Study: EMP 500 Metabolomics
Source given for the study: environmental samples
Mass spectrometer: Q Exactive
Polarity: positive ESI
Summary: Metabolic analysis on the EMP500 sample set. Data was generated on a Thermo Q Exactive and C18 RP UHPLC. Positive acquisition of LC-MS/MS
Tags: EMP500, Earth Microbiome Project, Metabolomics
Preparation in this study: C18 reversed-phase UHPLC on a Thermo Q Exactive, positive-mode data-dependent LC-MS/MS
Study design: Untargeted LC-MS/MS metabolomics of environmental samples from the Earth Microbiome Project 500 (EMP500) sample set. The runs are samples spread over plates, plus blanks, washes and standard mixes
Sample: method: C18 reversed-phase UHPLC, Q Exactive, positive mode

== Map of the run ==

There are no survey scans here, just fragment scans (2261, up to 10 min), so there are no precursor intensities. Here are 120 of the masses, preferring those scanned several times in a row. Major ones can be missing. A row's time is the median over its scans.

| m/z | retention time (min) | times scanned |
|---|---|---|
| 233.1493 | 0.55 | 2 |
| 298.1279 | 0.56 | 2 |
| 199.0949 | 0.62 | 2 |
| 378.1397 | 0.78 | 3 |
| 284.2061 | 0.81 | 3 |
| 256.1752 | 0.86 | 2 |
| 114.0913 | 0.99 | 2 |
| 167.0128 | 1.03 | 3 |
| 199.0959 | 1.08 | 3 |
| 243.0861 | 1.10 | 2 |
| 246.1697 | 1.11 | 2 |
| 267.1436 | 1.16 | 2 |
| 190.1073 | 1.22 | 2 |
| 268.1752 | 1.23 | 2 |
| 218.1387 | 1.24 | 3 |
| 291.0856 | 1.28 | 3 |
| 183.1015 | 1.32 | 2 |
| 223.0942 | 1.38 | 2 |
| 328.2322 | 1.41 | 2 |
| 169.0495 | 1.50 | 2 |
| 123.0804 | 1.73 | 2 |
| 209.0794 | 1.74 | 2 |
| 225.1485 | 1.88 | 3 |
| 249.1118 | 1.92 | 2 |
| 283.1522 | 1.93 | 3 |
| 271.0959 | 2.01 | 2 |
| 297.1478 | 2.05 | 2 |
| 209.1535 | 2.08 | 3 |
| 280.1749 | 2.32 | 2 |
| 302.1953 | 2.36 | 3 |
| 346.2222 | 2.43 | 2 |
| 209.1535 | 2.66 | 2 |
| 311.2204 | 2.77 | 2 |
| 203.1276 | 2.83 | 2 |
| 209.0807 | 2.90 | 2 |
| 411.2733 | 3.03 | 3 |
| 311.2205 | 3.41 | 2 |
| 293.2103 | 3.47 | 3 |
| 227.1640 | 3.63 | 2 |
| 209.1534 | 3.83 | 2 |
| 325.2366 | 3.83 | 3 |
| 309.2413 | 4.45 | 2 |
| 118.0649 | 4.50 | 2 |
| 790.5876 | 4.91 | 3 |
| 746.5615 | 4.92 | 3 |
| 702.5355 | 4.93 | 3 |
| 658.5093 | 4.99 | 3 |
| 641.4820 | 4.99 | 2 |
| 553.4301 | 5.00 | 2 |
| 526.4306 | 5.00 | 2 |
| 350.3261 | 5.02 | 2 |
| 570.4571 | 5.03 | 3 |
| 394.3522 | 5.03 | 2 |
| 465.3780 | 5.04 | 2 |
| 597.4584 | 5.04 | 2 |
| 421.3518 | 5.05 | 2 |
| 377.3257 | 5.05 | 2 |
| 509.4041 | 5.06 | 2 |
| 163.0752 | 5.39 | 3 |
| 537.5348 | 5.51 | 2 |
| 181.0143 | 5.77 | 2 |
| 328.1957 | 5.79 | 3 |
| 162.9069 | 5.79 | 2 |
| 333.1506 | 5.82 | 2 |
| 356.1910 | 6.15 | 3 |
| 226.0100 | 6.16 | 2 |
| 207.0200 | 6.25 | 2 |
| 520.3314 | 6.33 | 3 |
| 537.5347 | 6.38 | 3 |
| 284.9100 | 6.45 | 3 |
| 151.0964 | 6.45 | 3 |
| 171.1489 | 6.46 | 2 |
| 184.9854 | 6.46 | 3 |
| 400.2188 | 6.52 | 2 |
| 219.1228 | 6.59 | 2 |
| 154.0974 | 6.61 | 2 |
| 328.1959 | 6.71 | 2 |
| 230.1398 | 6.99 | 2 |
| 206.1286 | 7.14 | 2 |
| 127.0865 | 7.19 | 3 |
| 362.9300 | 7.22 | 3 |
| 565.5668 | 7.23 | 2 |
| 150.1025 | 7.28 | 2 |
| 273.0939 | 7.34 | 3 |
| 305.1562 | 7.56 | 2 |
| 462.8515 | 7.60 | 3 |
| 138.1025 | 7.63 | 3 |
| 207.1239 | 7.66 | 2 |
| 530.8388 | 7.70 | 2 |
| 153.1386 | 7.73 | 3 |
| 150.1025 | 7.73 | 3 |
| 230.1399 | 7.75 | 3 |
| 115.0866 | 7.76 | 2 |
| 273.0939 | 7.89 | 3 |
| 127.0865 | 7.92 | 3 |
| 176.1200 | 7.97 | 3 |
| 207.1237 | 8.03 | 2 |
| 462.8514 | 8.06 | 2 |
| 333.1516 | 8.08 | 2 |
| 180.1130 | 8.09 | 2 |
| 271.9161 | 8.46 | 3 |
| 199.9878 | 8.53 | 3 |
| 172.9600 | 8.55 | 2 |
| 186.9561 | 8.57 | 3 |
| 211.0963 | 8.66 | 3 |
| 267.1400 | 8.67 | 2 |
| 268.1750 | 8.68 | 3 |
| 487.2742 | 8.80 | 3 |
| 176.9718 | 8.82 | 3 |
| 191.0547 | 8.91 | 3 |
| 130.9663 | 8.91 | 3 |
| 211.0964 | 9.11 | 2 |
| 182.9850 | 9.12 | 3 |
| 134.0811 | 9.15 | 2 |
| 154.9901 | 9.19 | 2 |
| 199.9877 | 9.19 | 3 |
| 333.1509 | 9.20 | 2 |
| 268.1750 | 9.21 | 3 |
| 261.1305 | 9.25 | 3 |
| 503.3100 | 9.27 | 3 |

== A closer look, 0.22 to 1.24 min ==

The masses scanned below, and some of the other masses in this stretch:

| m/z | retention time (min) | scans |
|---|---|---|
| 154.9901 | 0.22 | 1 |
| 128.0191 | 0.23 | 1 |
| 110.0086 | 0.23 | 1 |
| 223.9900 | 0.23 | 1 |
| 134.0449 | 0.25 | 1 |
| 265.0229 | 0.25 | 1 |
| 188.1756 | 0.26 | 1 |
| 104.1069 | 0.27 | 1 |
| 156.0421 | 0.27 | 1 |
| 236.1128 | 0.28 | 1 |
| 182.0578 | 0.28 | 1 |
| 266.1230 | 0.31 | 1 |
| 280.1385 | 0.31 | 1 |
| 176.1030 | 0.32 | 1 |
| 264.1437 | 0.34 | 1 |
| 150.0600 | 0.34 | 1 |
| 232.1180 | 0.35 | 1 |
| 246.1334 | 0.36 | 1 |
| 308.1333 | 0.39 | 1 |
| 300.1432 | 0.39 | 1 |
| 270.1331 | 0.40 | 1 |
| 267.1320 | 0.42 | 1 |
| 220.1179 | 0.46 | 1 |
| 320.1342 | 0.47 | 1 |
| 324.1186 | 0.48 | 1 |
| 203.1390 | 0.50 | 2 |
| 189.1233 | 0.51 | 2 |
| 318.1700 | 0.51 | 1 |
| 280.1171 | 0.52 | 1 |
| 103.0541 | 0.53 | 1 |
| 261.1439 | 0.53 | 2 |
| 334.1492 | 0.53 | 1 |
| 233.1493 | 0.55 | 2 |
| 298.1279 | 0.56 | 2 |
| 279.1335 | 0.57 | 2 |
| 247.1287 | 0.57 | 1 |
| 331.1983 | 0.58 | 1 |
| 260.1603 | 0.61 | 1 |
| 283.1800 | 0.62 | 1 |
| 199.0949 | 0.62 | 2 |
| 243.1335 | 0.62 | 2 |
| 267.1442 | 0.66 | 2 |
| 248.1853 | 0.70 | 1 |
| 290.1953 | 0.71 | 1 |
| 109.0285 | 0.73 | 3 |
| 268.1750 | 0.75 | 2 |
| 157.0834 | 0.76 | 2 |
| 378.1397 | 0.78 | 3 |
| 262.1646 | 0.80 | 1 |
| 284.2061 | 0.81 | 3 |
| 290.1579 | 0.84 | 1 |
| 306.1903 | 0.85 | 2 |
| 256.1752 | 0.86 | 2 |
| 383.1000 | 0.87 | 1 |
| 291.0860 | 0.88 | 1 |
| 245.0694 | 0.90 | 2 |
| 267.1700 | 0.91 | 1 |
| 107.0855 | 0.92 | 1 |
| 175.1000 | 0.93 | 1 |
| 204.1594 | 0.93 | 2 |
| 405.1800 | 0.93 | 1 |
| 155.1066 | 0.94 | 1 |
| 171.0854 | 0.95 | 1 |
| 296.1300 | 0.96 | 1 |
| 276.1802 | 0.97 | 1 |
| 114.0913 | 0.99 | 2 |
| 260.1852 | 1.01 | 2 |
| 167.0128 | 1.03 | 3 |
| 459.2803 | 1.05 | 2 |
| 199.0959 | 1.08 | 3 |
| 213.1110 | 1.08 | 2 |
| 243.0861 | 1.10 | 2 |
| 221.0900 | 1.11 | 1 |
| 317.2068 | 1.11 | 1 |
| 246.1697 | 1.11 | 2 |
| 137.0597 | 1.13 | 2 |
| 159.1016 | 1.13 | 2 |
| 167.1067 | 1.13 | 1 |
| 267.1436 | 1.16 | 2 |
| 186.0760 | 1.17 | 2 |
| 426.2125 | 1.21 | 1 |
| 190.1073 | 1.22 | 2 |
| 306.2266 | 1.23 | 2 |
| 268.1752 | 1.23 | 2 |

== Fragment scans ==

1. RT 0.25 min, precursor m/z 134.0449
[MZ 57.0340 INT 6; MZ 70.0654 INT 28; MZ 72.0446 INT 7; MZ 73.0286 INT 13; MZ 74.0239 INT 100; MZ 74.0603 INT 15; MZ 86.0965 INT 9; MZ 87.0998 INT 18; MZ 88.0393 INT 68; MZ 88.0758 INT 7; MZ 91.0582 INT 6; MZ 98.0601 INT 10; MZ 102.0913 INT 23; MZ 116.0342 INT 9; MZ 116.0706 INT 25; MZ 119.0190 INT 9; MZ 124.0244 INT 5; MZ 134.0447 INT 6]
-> Best structure, with high confidence: Aspartic acid, NC(CC(=O)O)C(=O)O (C4H7NO4, [M+H]+). Estimated probability 0.90. Class: Carboxylic acids and derivatives.
Chance of each structure for C4H7NO4 [M+H]+:
  Aspartic acid, NC(CC(=O)O)C(=O)O (0.90)
  other (0.10)
Annotated peaks:
  134.0447 C4H8NO4+ (precursor)
  116.0342 C4H6NO3+
  88.0393 C3H6NO2+
  74.0239 C2H4NO2+
  73.0286 C3H5O2+
  72.0446 C3H6NO+
  57.0340 C3H5O+

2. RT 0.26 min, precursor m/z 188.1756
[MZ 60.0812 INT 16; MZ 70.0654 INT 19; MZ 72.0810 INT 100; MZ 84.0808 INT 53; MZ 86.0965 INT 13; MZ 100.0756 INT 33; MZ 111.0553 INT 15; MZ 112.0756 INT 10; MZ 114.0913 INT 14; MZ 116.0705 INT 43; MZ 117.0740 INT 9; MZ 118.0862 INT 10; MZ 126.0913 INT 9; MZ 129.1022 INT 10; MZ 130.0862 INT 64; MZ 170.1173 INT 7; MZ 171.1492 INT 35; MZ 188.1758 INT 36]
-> [M+H]+ of N1-Acetylspermidine (C9H21N3O); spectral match. CC(=O)NCCCNCCCCN. (Carboximidic acids and derivatives).
Annotated peaks:
  188.1758 C9H22N3O+ (precursor)
  171.1492 C9H19N2O+
  129.1022 C6H13N2O+
  114.0913 C6H12NO+
  100.0756 C5H10NO+
  86.0965 C5H12N+
  84.0808 C5H10N+
  72.0810 C4H10N+
  70.0654 C4H8N+
  60.0812 C3H10N+

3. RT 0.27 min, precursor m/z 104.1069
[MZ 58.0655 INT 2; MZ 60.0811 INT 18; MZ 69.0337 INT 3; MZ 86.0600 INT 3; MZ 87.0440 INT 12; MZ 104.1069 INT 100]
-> Best structure, with high confidence: Choline, C[N+](C)(C)CCO (C5H14NO, [M]+). Estimated probability 0.95. Class: Organonitrogen compounds.
Chance of each structure for C5H14NO [M]+:
  Choline, C[N+](C)(C)CCO (0.95)
  other (0.05)
Annotated peaks:
  104.1069 C5H14NO+ (precursor)
  60.0811 C3H10N+ protonated trimethylamine
  58.0655 C3H8N+ dimethyliminium

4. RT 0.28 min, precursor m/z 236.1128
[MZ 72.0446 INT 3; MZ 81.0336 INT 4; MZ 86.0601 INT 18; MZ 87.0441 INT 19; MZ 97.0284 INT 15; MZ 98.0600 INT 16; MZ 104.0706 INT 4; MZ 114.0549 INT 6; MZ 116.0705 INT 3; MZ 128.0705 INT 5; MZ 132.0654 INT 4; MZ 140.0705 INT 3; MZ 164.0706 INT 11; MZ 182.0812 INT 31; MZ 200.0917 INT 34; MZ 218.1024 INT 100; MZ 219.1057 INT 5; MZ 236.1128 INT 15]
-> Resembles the [M+H]+ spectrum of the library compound (CC(CO)NC(C=O)C(O)C(O)C(O)CO, m/z 238.1285); the precursor differs by -H2. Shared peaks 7, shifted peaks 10. Likely C9H17NO6, observed as [M+H]+. The formula is firmer than the structure.
Annotated peaks:
  236.1128 C9H18NO6+ (precursor)
  218.1024 C9H16NO5+
  200.0917 C9H14NO4+
  182.0812 C9H12NO3+
  164.0706 C9H10NO2+
  140.0705 C7H10NO2+
  128.0705 C6H10NO2+
  116.0705 C5H10NO2+
  114.0549 C5H8NO2+
  98.0600 C5H8NO+
  97.0284 C5H5O2+
  86.0601 C4H8NO+
  72.0446 C3H6NO+

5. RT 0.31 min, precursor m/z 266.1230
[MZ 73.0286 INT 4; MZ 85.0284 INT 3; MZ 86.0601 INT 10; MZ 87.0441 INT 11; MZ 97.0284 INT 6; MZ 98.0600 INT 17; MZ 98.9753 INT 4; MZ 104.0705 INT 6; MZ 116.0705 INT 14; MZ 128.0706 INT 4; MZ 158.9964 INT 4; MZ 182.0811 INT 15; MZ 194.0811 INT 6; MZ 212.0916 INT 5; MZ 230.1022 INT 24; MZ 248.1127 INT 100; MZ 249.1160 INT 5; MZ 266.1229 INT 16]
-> Likely formula C10H19NO7 ([M+H]+, ion C10H20NO7+). Estimated probability 0.98. Class: Carboxylic acids and derivatives.
Chance of each structure for C10H19NO7 [M+H]+:
  1-[(3-carboxypropyl)amino]-1-deoxy-fructofuranose, O=C(O)CCCNCC1(O)OC(CO)C(O)C1O (0.30)
  O=C(O)CCCNCC1(O)OCC(O)C(O)C1O (0.09)
  O=C(O)CCCNC1C(O)OC(CO)C(O)C1O (0.06)
  O=C(O)CCCNCC(=O)C(O)C(O)C(O)CO (0.04)
  O=C(O)CCCNCC1OC(O)(CO)C(O)C1O (0.03)
  other (0.48)
Annotated peaks:
  266.1229 C10H20NO7+ (precursor)
  248.1127 C10H18NO6+
  230.1022 C10H16NO5+
  212.0916 C10H14NO4+
  194.0811 C10H12NO3+
  182.0811 C9H12NO3+
  116.0705 C5H10NO2+
  104.0705 C4H10NO2+
  98.0600 C5H8NO+
  97.0284 C5H5O2+
  87.0441 C4H7O2+
  86.0601 C4H8NO+

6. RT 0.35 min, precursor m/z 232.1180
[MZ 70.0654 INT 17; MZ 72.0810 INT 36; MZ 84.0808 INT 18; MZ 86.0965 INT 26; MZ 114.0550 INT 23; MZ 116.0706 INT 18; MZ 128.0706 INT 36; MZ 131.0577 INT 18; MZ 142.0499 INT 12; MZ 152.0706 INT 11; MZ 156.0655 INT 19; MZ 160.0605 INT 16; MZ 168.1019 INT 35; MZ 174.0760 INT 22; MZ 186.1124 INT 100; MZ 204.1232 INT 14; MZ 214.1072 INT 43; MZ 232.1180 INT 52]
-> Composition C10H18NO5+; not identified further. Estimated probability 0.99. Class: Carboxylic acids and derivatives.
Annotated peaks:
  232.1180 C10H18NO5+ (precursor)
  214.1072 C10H16NO4+
  204.1232 C9H18NO4+
  186.1124 C9H16NO3+
  174.0760 C7H12NO4+
  168.1019 C9H14NO2+
  160.0605 C6H10NO4+
  156.0655 C7H10NO3+
  152.0706 C8H10NO2+
  142.0499 C6H8NO3+
  128.0706 C6H10NO2+
  116.0706 C5H10NO2+
  114.0550 C5H8NO2+
  86.0965 C5H12N+
  84.0808 C5H10N+
  72.0810 C4H10N+
  70.0654 C4H8N+

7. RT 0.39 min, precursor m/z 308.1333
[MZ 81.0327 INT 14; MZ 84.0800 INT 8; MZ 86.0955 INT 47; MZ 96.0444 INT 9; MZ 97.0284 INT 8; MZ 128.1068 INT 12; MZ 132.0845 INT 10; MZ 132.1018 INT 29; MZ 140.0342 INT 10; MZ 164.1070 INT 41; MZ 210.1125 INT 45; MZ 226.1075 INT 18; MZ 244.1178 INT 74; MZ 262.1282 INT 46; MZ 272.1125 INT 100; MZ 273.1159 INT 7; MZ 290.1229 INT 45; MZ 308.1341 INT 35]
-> Likely formula C12H21NO8 ([M+H]+, ion C12H22NO8+). Estimated probability 0.97. Class: Carboxylic acids and derivatives.
Chance of each structure for C12H21NO8 [M+H]+:
  CC(C)CC(NC(=O)C1OC(O)C(O)C(O)C1O)C(=O)O (in silico) (0.14)
  CCC(C)C(NC(=O)C1OC(O)C(O)C(O)C1O)C(=O)O (in silico) (0.03)
  other (0.83)
Annotated peaks:
  308.1341 C12H22NO8+ (precursor)
  290.1229 C12H20NO7+
  272.1125 C12H18NO6+
  262.1282 C11H20NO6+
  244.1178 C11H18NO5+
  226.1075 C11H16NO4+
  210.1125 C11H16NO3+
  164.1070 C10H14NO+
  140.0342 C6H6NO3+
  132.1018 C6H14NO2+
  128.1068 C7H14NO+
  97.0284 C5H5O2+
  96.0444 C5H6NO+
  86.0955 C5H12N+
  84.0800 C5H10N+
  81.0327 C5H5O+

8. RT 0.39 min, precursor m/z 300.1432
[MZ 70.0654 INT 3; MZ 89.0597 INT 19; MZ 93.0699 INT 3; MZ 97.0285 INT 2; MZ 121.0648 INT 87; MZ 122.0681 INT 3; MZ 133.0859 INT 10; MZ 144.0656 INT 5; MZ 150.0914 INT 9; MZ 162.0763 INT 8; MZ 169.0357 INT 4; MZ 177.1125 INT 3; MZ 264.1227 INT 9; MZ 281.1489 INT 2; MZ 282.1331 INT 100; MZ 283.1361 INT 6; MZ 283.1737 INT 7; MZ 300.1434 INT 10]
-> Likely formula C14H21NO6 ([M+H]+, ion C14H22NO6+). Estimated probability 0.97.
Chance of each structure for C14H21NO6 [M+H]+:
  Oc1ccc(CCNCC2(O)OCC(O)C(O)C2O)cc1 (in silico) (0.06)
  OCC1OC(O)(CNCCc2ccc(O)cc2)C(O)C1O (in silico) (0.05)
  other (0.89)
Annotated peaks:
  300.1434 C14H22NO6+ (precursor)
  282.1331 C14H20NO5+
  264.1227 C14H18NO4+
  162.0763 C6H12NO4+
  150.0914 C9H12NO+
  144.0656 C6H10NO3+
  133.0859 C6H13O3+
  121.0648 C8H9O+
  89.0597 C4H9O2+

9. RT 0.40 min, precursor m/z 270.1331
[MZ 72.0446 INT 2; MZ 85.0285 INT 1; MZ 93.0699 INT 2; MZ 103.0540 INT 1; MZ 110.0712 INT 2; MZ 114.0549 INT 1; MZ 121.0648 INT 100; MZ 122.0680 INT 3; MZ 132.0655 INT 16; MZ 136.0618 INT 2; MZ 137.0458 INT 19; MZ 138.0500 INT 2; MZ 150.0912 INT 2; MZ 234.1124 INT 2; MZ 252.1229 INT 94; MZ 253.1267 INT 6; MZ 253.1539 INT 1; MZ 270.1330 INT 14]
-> Likely formula C13H19NO5 ([M+H]+, ion C13H20NO5+). Estimated probability 0.94. Class: Phenols.
Annotated peaks:
  270.1330 C13H20NO5+ (precursor)
  252.1229 C13H18NO4+
  132.0655 C5H10NO3+
  121.0648 C8H9O+

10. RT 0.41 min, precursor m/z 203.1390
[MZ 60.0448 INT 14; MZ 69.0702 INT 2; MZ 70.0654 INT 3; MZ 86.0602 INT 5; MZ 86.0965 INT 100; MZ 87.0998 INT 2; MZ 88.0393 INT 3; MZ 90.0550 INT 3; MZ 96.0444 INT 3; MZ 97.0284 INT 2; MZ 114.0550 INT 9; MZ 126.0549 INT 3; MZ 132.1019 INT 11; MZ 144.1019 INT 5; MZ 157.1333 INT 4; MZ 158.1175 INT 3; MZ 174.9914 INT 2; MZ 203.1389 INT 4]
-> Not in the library, but it fragments like Leucylvaline (CC(C)CC(N)C(=O)NC(C(=O)O)C(C)C) offset by -28.0313 = -C2H4. 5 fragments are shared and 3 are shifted. That gives C9H18N2O3 ([M+H]+). Treat the relationship as a lead only.
Annotated peaks:
  203.1389 C9H19N2O3+ (precursor)
  157.1333 C8H17N2O+
  132.1019 C6H14NO2+
  90.0550 C3H8NO2+
  88.0393 C3H6NO2+
  86.0965 C5H12N+
  70.0654 C4H8N+
  69.0702 C5H9+

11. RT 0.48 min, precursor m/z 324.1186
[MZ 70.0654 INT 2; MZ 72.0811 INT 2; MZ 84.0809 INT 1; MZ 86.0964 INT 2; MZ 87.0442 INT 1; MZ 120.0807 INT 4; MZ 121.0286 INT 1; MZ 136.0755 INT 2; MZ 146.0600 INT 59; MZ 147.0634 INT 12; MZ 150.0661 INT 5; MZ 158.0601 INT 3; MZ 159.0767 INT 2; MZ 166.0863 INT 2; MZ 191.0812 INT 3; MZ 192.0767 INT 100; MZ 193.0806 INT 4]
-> Tentative composition C14H18N3O6+. Estimated probability 0.70.
Annotated peaks:
  192.0767 C9H10N3O2+
  150.0661 C7H8N3O+
  146.0600 C9H8NO+
  120.0807 C8H10N+

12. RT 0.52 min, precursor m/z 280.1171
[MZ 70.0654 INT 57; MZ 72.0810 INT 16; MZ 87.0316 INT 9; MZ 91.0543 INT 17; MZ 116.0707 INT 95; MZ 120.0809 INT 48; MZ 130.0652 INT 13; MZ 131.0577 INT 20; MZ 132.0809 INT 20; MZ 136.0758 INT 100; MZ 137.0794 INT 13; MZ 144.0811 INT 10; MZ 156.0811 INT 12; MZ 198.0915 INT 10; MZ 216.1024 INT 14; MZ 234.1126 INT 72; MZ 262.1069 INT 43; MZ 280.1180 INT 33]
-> Composition C14H18NO5+; not identified further. Estimated probability 1.00. Class: Carboxylic acids and derivatives.
Annotated peaks:
  280.1180 C14H18NO5+ (precursor)
  262.1069 C14H16NO4+
  234.1126 C13H16NO3+
  216.1024 C13H14NO2+
  198.0915 C13H12NO+
  156.0811 C11H10N+
  144.0811 C10H10N+
  136.0758 C8H10NO+
  132.0809 C9H10N+
  130.0652 C9H8N+
  120.0809 C8H10N+
  116.0707 C5H10NO2+
  91.0543 C7H7+
  72.0810 C4H10N+
  70.0654 C4H8N+

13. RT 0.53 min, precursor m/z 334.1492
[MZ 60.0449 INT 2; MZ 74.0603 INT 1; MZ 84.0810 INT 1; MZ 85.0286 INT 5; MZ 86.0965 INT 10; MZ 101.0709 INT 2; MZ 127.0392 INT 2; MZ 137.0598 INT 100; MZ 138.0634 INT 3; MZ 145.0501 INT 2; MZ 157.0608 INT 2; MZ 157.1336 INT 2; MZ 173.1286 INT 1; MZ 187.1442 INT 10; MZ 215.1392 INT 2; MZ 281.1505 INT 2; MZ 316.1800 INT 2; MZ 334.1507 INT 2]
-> Tentatively vanilloloside, COc1cc(CO)ccc1OC1OC(CO)C(O)C(O)C1O or a related isomer (C14H20O8, [M+NH4]+). Estimated probability 0.63.
Chance of each structure for C14H20O8 [M+NH4]+:
  vanilloloside, COc1cc(CO)ccc1OC1OC(CO)C(O)C(O)C1O (0.22)
  other (0.78)
Annotated peaks:
  334.1507 C14H24NO8+ (precursor)
  137.0598 C8H9O2+
  85.0286 C4H5O2+

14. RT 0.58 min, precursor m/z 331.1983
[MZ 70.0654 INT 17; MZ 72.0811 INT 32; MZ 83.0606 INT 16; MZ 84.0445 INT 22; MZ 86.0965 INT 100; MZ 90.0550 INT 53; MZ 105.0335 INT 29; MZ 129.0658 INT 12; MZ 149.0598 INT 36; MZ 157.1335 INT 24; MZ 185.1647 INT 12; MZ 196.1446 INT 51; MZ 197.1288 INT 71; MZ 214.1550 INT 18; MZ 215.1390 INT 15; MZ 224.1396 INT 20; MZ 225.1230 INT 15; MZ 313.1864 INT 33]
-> Likely formula C14H26N4O5 ([M+H]+, ion C14H27N4O5+). Estimated probability 0.97.
Chance of each structure for C14H26N4O5 [M+H]+:
  Gln-Leu-Ala, CC(C)CC(NC(=O)C(N)CCC(N)=O)C(=O)NC(C)C(=O)O (0.23)
  Gln-Ile-Ala, CCC(C)C(NC(=O)C(N)CCC(N)=O)C(=O)NC(C)C(=O)O (0.03)
  other (0.74)
Annotated peaks:
  313.1864 C14H25N4O4+
  225.1230 C11H17N2O3+
  224.1396 C11H18N3O2+
  215.1390 C10H19N2O3+
  214.1550 C10H20N3O2+
  197.1288 C10H17N2O2+
  196.1446 C10H18N3O+
  185.1647 C10H21N2O+
  157.1335 C8H17N2O+
  149.0598 C9H9O2+
  129.0658 C5H9N2O2+
  105.0335 C7H5O+
  90.0550 C3H8NO2+
  86.0965 C5H12N+
  84.0445 C4H6NO+
  83.0606 C4H7N2+
  72.0811 C4H10N+
  70.0654 C4H8N+

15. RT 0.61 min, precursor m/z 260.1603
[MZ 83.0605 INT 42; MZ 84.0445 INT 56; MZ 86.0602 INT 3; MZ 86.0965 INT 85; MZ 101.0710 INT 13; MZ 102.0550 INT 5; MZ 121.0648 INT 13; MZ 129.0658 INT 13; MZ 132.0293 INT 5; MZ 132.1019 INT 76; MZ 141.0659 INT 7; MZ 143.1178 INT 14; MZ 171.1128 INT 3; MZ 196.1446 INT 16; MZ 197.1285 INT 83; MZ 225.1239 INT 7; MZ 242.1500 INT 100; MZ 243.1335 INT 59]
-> Level 3: related to the [M+H]+ ion of gamma-Glutamylleucine, CC(C)CC(N=C(O)CCC(N)C(=O)O)C(=O)O, with +HN -O (-0.9840 Da). 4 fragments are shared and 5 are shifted. Formula C11H21N3O4, [M+H]+. The scaffold is a hypothesis.
Annotated peaks:
  243.1335 C11H19N2O4+
  242.1500 C11H20N3O3+
  197.1285 C10H17N2O2+
  141.0659 C6H9N2O2+
  132.1019 C6H14NO2+
  129.0658 C5H9N2O2+
  102.0550 C4H8NO2+
  101.0710 C4H9N2O+
  86.0965 C5H12N+
  86.0602 C4H8NO+
  84.0445 C4H6NO+
  83.0605 C4H7N2+

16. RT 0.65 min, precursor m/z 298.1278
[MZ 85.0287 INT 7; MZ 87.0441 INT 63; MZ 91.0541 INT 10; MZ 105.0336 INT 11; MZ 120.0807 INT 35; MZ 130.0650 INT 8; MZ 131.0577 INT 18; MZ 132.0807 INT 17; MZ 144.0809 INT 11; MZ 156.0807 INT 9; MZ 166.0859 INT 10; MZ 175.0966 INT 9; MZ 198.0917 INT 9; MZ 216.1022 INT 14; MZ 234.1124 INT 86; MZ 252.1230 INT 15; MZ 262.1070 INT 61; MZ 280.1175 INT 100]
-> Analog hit: a known compound | O=CC(NC(Cc1ccccc1)C(=O)O)C(O)C(O)C(O)CO | [M+H]+ | delta -30.0106 | -CH2O. (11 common, 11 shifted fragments) Likely C14H19NO6, observed as [M+H]+. The scaffold is a hypothesis.
Annotated peaks:
  280.1175 C14H18NO5+
  262.1070 C14H16NO4+
  252.1230 C13H18NO4+
  234.1124 C13H16NO3+
  216.1022 C13H14NO2+
  198.0917 C13H12NO+
  166.0859 C9H12NO2+
  156.0807 C11H10N+
  144.0809 C10H10N+
  132.0807 C9H10N+
  130.0650 C9H8N+
  120.0807 C8H10N+
  91.0541 C7H7+
  87.0441 C4H7O2+
  85.0287 C4H5O2+

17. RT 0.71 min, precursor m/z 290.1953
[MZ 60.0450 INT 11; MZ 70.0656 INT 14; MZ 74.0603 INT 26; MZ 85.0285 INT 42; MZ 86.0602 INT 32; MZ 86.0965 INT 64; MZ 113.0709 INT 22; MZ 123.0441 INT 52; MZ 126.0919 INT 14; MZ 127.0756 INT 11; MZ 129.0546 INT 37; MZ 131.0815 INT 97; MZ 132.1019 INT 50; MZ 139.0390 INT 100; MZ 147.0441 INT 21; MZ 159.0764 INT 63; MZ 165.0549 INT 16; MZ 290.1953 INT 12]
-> acylcarnitine; CAR 7:0;O; C14H27NO5; [M+H]+.
Annotated peaks:
  290.1953 C14H28NO5+ (precursor)
  147.0441 C9H7O2+
  139.0390 C7H7O3+
  132.1019 C6H14NO2+
  129.0546 C6H9O3+
  127.0756 C7H11O2+
  126.0919 C7H12NO+
  123.0441 C7H7O2+
  86.0965 C5H12N+
  86.0602 C4H8NO+
  85.0285 C4H5O2+
  74.0603 C3H8NO+
  70.0656 C4H8N+
  60.0450 C2H6NO+

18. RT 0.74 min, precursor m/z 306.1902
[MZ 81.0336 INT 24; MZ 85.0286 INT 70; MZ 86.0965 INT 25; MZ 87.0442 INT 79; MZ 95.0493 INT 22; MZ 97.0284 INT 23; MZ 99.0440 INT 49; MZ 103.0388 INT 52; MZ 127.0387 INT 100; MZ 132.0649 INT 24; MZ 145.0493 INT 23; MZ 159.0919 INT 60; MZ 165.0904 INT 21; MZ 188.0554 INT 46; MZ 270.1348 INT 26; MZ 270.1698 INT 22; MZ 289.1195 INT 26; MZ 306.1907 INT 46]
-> Lipid: CAR 7:0;O2 (C14H27NO6, [M+H]+).
Annotated peaks:
  306.1907 C14H28NO6+ (precursor)
  270.1698 C14H24NO4+
  165.0904 C10H13O2+
  145.0493 C6H9O4+
  132.0649 C5H10NO3+
  127.0387 C6H7O3+
  103.0388 C4H7O3+
  99.0440 C5H7O2+
  97.0284 C5H5O2+
  95.0493 C6H7O+
  87.0442 C4H7O2+
  86.0965 C5H12N+
  85.0286 C4H5O2+
  81.0336 C5H5O+

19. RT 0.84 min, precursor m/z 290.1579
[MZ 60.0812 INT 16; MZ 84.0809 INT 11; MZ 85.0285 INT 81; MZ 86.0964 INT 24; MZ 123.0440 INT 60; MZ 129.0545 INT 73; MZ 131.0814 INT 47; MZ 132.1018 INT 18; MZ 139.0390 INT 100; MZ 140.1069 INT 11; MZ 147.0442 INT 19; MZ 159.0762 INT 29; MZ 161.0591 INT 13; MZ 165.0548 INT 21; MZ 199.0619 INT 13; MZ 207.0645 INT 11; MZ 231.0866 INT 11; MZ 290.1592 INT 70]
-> [M+H]+ of CAR 6:1;O2, C13H23NO6 (rule-based lipid annotation).
Annotated peaks:
  290.1592 C13H24NO6+ (precursor)
  231.0866 C10H15O6+
  161.0591 C10H9O2+
  147.0442 C9H7O2+
  140.1069 C8H14NO+
  139.0390 C7H7O3+
  132.1018 C6H14NO2+
  129.0545 C6H9O3+
  123.0440 C7H7O2+
  86.0964 C5H12N+
  85.0285 C4H5O2+
  84.0809 C5H10N+
  60.0812 C3H10N+

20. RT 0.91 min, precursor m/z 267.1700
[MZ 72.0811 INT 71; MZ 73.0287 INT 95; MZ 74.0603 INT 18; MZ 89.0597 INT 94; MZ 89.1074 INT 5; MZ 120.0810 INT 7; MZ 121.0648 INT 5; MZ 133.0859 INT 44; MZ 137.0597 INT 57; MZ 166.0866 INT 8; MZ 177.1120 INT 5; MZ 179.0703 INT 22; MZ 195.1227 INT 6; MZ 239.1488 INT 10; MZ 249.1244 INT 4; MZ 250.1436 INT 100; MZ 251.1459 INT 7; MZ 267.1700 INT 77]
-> Composition C14H23N2O3+; not identified further. Estimated probability 1.00.
Annotated peaks:
  267.1700 C14H23N2O3+ (precursor)
  250.1436 C14H20NO3+
  179.0703 C10H11O3+
  166.0866 C9H12NO2+
  137.0597 C8H9O2+
  121.0648 C8H9O+
  120.0810 C8H10N+
  89.1074 C4H13N2+
  74.0603 C3H8NO+
  73.0287 C3H5O2+
  72.0811 C4H10N+

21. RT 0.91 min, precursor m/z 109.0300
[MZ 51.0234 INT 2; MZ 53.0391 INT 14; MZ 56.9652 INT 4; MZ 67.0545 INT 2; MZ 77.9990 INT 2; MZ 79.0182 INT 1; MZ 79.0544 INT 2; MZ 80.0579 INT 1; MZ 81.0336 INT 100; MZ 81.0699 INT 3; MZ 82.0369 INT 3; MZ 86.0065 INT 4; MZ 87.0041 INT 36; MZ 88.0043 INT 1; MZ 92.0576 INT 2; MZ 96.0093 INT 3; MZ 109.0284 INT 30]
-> Likely formula C6H4O2 ([M+H]+, ion C6H5O2+). Estimated probability 0.80.
Chance of each structure for C6H4O2 [M+H]+:
  1,4-benzoquinone, O=C1C=CC(=O)C=C1 (0.30)
  1,2-Benzoquinone, O=C1C=CC=CC1=O (0.07)
  7-oxabicyclo[2.2.1]hepta-3,5-dien-2-one, O=C1C=C2C=CC1O2 (0.04)
  other (0.59)
Annotated peaks:
  109.0284 C6H5O2+ (precursor)
  81.0336 C5H5O+
  53.0391 C4H5+

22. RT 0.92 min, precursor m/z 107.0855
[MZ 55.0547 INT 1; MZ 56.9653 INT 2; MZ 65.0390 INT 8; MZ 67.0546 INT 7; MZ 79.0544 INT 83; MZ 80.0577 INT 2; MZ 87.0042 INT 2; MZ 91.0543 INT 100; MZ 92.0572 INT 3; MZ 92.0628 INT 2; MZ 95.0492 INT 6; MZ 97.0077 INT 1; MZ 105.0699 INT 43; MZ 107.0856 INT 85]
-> Composition C8H11+; not identified further. Possibly formed in the source. Estimated probability 1.00.
Annotated peaks:
  107.0856 C8H11+ (precursor)
  91.0543 C7H7+
  79.0544 C6H7+
  67.0546 C5H7+
  65.0390 C5H5+

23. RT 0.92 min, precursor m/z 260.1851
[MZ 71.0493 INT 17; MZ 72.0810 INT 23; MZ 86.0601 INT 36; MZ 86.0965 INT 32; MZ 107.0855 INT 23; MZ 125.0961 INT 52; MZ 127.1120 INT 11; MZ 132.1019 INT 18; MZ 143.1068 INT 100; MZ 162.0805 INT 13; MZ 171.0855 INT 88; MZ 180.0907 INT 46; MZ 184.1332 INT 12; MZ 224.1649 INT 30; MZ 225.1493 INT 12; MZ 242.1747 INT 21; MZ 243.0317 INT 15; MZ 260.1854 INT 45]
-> Tentative composition C13H26NO4+. Estimated probability 0.84.
Annotated peaks:
  260.1854 C13H26NO4+ (precursor)
  242.1747 C13H24NO3+
  225.1493 C13H21O3+
  224.1649 C13H22NO2+
  184.1332 C10H18NO2+
  143.1068 C8H15O2+
  132.1019 C6H14NO2+
  127.1120 C8H15O+
  125.0961 C8H13O+
  107.0855 C8H11+
  86.0965 C5H12N+
  86.0601 C4H8NO+
  72.0810 C4H10N+
  71.0493 C4H7O+

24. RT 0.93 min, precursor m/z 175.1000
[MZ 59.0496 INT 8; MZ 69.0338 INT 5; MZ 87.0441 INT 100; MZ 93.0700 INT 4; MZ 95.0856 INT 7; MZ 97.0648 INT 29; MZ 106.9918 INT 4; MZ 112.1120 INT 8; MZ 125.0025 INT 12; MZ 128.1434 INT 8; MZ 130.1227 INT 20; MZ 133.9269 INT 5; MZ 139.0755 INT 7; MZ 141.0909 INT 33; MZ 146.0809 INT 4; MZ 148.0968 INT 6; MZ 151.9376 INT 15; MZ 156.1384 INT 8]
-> Low-mass fragments fit 112.1120 C7H14N+, 95.0856 C7H11+.

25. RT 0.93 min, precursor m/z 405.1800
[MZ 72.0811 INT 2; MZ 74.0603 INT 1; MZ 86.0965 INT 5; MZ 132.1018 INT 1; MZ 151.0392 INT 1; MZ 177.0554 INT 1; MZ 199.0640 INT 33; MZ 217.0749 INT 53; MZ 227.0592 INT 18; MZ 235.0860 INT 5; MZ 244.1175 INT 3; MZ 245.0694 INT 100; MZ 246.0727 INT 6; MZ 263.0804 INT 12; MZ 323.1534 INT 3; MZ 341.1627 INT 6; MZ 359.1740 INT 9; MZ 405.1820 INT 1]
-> Candidate ion formulas, none certain: C16H29N4O6S+ 0.30.

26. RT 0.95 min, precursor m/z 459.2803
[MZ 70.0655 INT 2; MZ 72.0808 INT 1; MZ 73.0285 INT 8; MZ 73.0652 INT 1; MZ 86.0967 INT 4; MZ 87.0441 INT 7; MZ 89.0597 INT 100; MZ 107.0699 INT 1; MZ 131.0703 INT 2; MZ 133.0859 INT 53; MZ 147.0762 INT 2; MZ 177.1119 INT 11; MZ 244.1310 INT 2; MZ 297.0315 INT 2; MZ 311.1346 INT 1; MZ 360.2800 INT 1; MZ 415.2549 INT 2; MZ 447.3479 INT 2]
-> Tentatively decaethylene glycol, OCCOCCOCCOCCOCCOCCOCCOCCOCCOCCO (C20H42O11, [M+H]+). Estimated probability 0.66. Class: Organooxygen compounds.
Chance of each structure for C20H42O11 [M+H]+:
  decaethylene glycol, OCCOCCOCCOCCOCCOCCOCCOCCOCCOCCO (0.66)
  other (0.34)
Annotated peaks:
  177.1119 C8H17O4+
  133.0859 C6H13O3+
  89.0597 C4H9O2+
  87.0441 C4H7O2+
  73.0285 C3H5O2+

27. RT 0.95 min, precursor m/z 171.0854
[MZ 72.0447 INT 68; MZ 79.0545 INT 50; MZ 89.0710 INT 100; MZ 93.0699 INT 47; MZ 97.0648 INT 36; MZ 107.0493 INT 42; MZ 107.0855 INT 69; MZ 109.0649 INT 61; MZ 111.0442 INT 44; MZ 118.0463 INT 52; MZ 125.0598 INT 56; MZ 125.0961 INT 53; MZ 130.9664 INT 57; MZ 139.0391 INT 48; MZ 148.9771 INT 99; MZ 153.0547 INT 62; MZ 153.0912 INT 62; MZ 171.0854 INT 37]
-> Low-mass fragments fit 125.0961 C8H13O+, 109.0649 C7H9O+, 107.0855 C8H11+, 97.0648 C6H9O+, 93.0699 C7H9+, 89.0710 C3H9N2O+, 79.0545 C6H7+, 72.0447 C3H6NO+.

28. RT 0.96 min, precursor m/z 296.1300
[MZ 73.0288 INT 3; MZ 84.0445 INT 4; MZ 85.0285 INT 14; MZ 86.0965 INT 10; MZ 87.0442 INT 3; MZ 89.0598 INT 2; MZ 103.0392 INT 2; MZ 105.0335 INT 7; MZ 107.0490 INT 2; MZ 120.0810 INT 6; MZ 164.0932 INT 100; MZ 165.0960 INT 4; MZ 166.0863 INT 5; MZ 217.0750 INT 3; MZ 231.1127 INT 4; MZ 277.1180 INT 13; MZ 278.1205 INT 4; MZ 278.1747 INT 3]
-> Low-mass fragments fit 120.0810 C8H10N+, 86.0965 C5H12N+, 85.0285 C4H5O2+.

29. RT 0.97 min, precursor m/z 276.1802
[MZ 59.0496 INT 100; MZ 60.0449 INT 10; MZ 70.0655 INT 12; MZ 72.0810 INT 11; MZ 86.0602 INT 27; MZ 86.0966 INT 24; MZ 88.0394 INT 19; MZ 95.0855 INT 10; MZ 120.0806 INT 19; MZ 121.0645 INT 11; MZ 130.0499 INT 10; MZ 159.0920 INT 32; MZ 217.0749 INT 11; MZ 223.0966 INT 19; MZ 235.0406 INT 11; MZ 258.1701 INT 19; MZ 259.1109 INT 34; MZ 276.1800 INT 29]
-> Likely formula C13H25NO5 ([M+H]+, ion C13H26NO5+). Estimated probability 0.72.
Annotated peaks:
  276.1800 C13H26NO5+ (precursor)
  258.1701 C13H24NO4+
  130.0499 C5H8NO3+
  121.0645 C8H9O+
  120.0806 C8H10N+
  95.0855 C7H11+
  88.0394 C3H6NO2+
  86.0966 C5H12N+
  86.0602 C4H8NO+
  72.0810 C4H10N+
  70.0655 C4H8N+
  60.0449 C2H6NO+
  59.0496 C3H7O+

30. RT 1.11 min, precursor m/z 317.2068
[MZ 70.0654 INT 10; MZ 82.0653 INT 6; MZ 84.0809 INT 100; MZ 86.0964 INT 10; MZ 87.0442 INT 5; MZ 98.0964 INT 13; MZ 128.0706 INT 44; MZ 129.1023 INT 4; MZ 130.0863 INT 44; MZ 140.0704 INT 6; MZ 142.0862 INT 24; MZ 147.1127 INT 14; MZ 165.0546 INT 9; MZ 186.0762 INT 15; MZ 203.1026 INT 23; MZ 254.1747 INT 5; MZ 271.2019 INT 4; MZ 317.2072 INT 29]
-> Likely formula C15H28N2O5 ([M+H]+, ion C15H29N2O5+). Estimated probability 0.85. Class: Carboxylic acids and derivatives.
Annotated peaks:
  317.2072 C15H29N2O5+ (precursor)
  271.2019 C14H27N2O3+
  254.1747 C14H24NO3+
  203.1026 C8H15N2O4+
  186.0762 C8H12NO4+
  165.0546 C9H9O3+
  147.1127 C6H15N2O2+
  142.0862 C7H12NO2+
  140.0704 C7H10NO2+
  130.0863 C6H12NO2+
  129.1023 C6H13N2O+
  128.0706 C6H10NO2+
  98.0964 C6H12N+
  87.0442 C4H7O2+
  86.0964 C5H12N+
  84.0809 C5H10N+
  82.0653 C5H8N+
  70.0654 C4H8N+

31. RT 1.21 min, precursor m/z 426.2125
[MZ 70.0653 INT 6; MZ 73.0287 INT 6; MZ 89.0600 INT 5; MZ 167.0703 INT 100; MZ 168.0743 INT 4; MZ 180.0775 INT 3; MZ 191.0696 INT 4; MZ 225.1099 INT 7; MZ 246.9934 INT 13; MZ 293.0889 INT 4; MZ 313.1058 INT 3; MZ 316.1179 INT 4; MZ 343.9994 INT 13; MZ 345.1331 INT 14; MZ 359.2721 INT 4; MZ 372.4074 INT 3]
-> Likely formula C21H28O8 ([M+NH4]+, ion C21H32NO8+). Estimated probability 0.93.
Annotated peaks:
  345.1331 C19H21O6+
  191.0696 C11H11O3+
  167.0703 C9H11O3+
  89.0600 C4H9O2+
  73.0287 C3H5O2+

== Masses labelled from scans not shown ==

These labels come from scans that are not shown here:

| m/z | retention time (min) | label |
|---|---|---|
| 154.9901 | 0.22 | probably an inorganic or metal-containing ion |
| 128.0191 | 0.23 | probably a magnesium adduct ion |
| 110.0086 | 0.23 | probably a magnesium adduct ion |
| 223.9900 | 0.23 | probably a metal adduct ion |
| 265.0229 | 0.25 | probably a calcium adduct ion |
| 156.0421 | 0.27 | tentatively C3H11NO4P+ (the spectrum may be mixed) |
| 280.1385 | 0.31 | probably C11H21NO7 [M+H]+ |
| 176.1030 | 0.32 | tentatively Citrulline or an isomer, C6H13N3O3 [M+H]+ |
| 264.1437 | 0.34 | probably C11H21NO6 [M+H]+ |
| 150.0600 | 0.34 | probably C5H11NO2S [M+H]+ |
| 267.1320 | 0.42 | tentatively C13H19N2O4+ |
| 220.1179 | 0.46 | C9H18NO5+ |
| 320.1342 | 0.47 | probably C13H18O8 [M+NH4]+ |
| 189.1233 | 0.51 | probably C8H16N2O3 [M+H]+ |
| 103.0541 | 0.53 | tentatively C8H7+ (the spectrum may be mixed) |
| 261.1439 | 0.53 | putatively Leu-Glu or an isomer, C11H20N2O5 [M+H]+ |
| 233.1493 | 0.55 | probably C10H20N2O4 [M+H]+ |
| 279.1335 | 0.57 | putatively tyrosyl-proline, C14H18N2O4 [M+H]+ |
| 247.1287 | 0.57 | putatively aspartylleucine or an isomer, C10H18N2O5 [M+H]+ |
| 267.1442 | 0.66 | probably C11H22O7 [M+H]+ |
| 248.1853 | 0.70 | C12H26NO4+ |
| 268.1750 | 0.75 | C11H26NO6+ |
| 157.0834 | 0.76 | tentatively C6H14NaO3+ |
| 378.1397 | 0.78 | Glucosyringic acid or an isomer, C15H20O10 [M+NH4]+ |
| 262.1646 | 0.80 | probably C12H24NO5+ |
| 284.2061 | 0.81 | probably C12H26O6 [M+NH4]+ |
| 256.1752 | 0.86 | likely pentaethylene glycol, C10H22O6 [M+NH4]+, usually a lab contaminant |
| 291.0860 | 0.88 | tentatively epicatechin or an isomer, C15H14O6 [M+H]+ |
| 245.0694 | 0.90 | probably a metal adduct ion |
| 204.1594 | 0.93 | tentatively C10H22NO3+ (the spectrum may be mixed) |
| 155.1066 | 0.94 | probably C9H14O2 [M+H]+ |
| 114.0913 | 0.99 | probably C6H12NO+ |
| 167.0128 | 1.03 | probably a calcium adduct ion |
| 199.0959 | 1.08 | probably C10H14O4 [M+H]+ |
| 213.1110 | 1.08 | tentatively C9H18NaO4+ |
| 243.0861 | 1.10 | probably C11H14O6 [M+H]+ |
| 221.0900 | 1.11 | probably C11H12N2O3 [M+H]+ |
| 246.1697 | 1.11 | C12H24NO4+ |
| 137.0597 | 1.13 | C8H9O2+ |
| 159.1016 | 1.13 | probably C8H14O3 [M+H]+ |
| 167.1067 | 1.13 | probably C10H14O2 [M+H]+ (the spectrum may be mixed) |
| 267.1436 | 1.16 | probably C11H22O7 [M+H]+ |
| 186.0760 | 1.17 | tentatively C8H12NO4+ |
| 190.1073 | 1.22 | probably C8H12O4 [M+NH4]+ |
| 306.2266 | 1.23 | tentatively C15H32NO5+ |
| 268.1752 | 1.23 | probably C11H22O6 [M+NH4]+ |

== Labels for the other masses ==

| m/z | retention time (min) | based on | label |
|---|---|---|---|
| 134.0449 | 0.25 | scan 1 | Aspartic acid, C4H7NO4 [M+H]+ |
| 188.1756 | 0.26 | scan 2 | putatively N1-Acetylspermidine, C9H21N3O [M+H]+ |
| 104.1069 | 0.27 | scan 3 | Choline, C5H14NO [M]+ |
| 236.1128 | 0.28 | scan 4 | probably C9H17NO6 [M+H]+ |
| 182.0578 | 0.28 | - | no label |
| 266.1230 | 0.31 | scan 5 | probably C10H19NO7 [M+H]+ |
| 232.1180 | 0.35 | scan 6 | C10H18NO5+ |
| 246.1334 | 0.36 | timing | probably [M+H-H2O]+ of the molecule that gives 264.1437 (C11H21NO6) |
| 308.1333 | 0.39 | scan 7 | probably C12H21NO8 [M+H]+ |
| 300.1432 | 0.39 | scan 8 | probably C14H21NO6 [M+H]+ |
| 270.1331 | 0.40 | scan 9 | probably C13H19NO5 [M+H]+ |
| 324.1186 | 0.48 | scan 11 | tentatively C14H18N3O6+ |
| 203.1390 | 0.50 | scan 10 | probably C9H18N2O3 [M+H]+ |
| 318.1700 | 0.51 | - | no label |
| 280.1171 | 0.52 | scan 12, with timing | probably [M+H-H2O]+ of the molecule that gives 298.1279 (C14H19NO6) |
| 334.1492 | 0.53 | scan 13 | tentatively vanilloloside or an isomer, C14H20O8 [M+NH4]+ |
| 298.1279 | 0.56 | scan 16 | probably C14H19NO6 [M+H]+ |
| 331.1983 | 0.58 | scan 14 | probably C14H26N4O5 [M+H]+ |
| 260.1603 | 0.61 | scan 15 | probably C11H21N3O4 [M+H]+ |
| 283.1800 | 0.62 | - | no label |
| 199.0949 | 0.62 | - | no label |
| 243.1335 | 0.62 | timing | probably [M+H-NH3]+ of the molecule that gives 260.1603 (C11H21N3O4) |
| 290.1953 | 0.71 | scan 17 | CAR 7:0;O, C14H27NO5 [M+H]+ |
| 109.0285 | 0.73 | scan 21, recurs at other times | probably C6H4O2 [M+H]+ (perhaps background, or a peak's tail) |
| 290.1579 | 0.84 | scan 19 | CAR 6:1;O2, C13H23NO6 [M+H]+ |
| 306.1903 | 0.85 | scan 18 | CAR 7:0;O2, C14H27NO6 [M+H]+ |
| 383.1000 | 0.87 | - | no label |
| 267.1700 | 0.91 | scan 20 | C14H23N2O3+ |
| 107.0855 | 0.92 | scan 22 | C8H11+ |
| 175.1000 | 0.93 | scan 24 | no label |
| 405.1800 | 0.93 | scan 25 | no label |
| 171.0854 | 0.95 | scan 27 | no label |
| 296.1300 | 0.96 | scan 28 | no label |
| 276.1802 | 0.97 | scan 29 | probably C13H25NO5 [M+H]+ |
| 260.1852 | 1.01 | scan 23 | tentatively C13H26NO4+ |
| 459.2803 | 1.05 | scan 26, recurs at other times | tentatively decaethylene glycol, C20H42O11 [M+H]+, usually a lab contaminant (perhaps background, or a peak's tail) |
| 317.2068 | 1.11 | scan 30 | probably C15H28N2O5 [M+H]+ |
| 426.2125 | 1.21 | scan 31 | probably C21H28O8 [M+NH4]+ |

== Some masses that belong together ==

- At 0.34 min, 2 masses probably come from one molecule, C11H21NO6: 264.1437 [M+H]+ and 246.1334 [M+H-H2O]+.
- At 0.56 min, 2 masses probably come from one molecule, C14H19NO6: 298.1279 [M+H]+ and 280.1171 [M+H-H2O]+.
- At 0.61 min, 2 masses probably come from one molecule, C11H21N3O4: 260.1603 [M+H]+ and 243.1335 [M+H-NH3]+.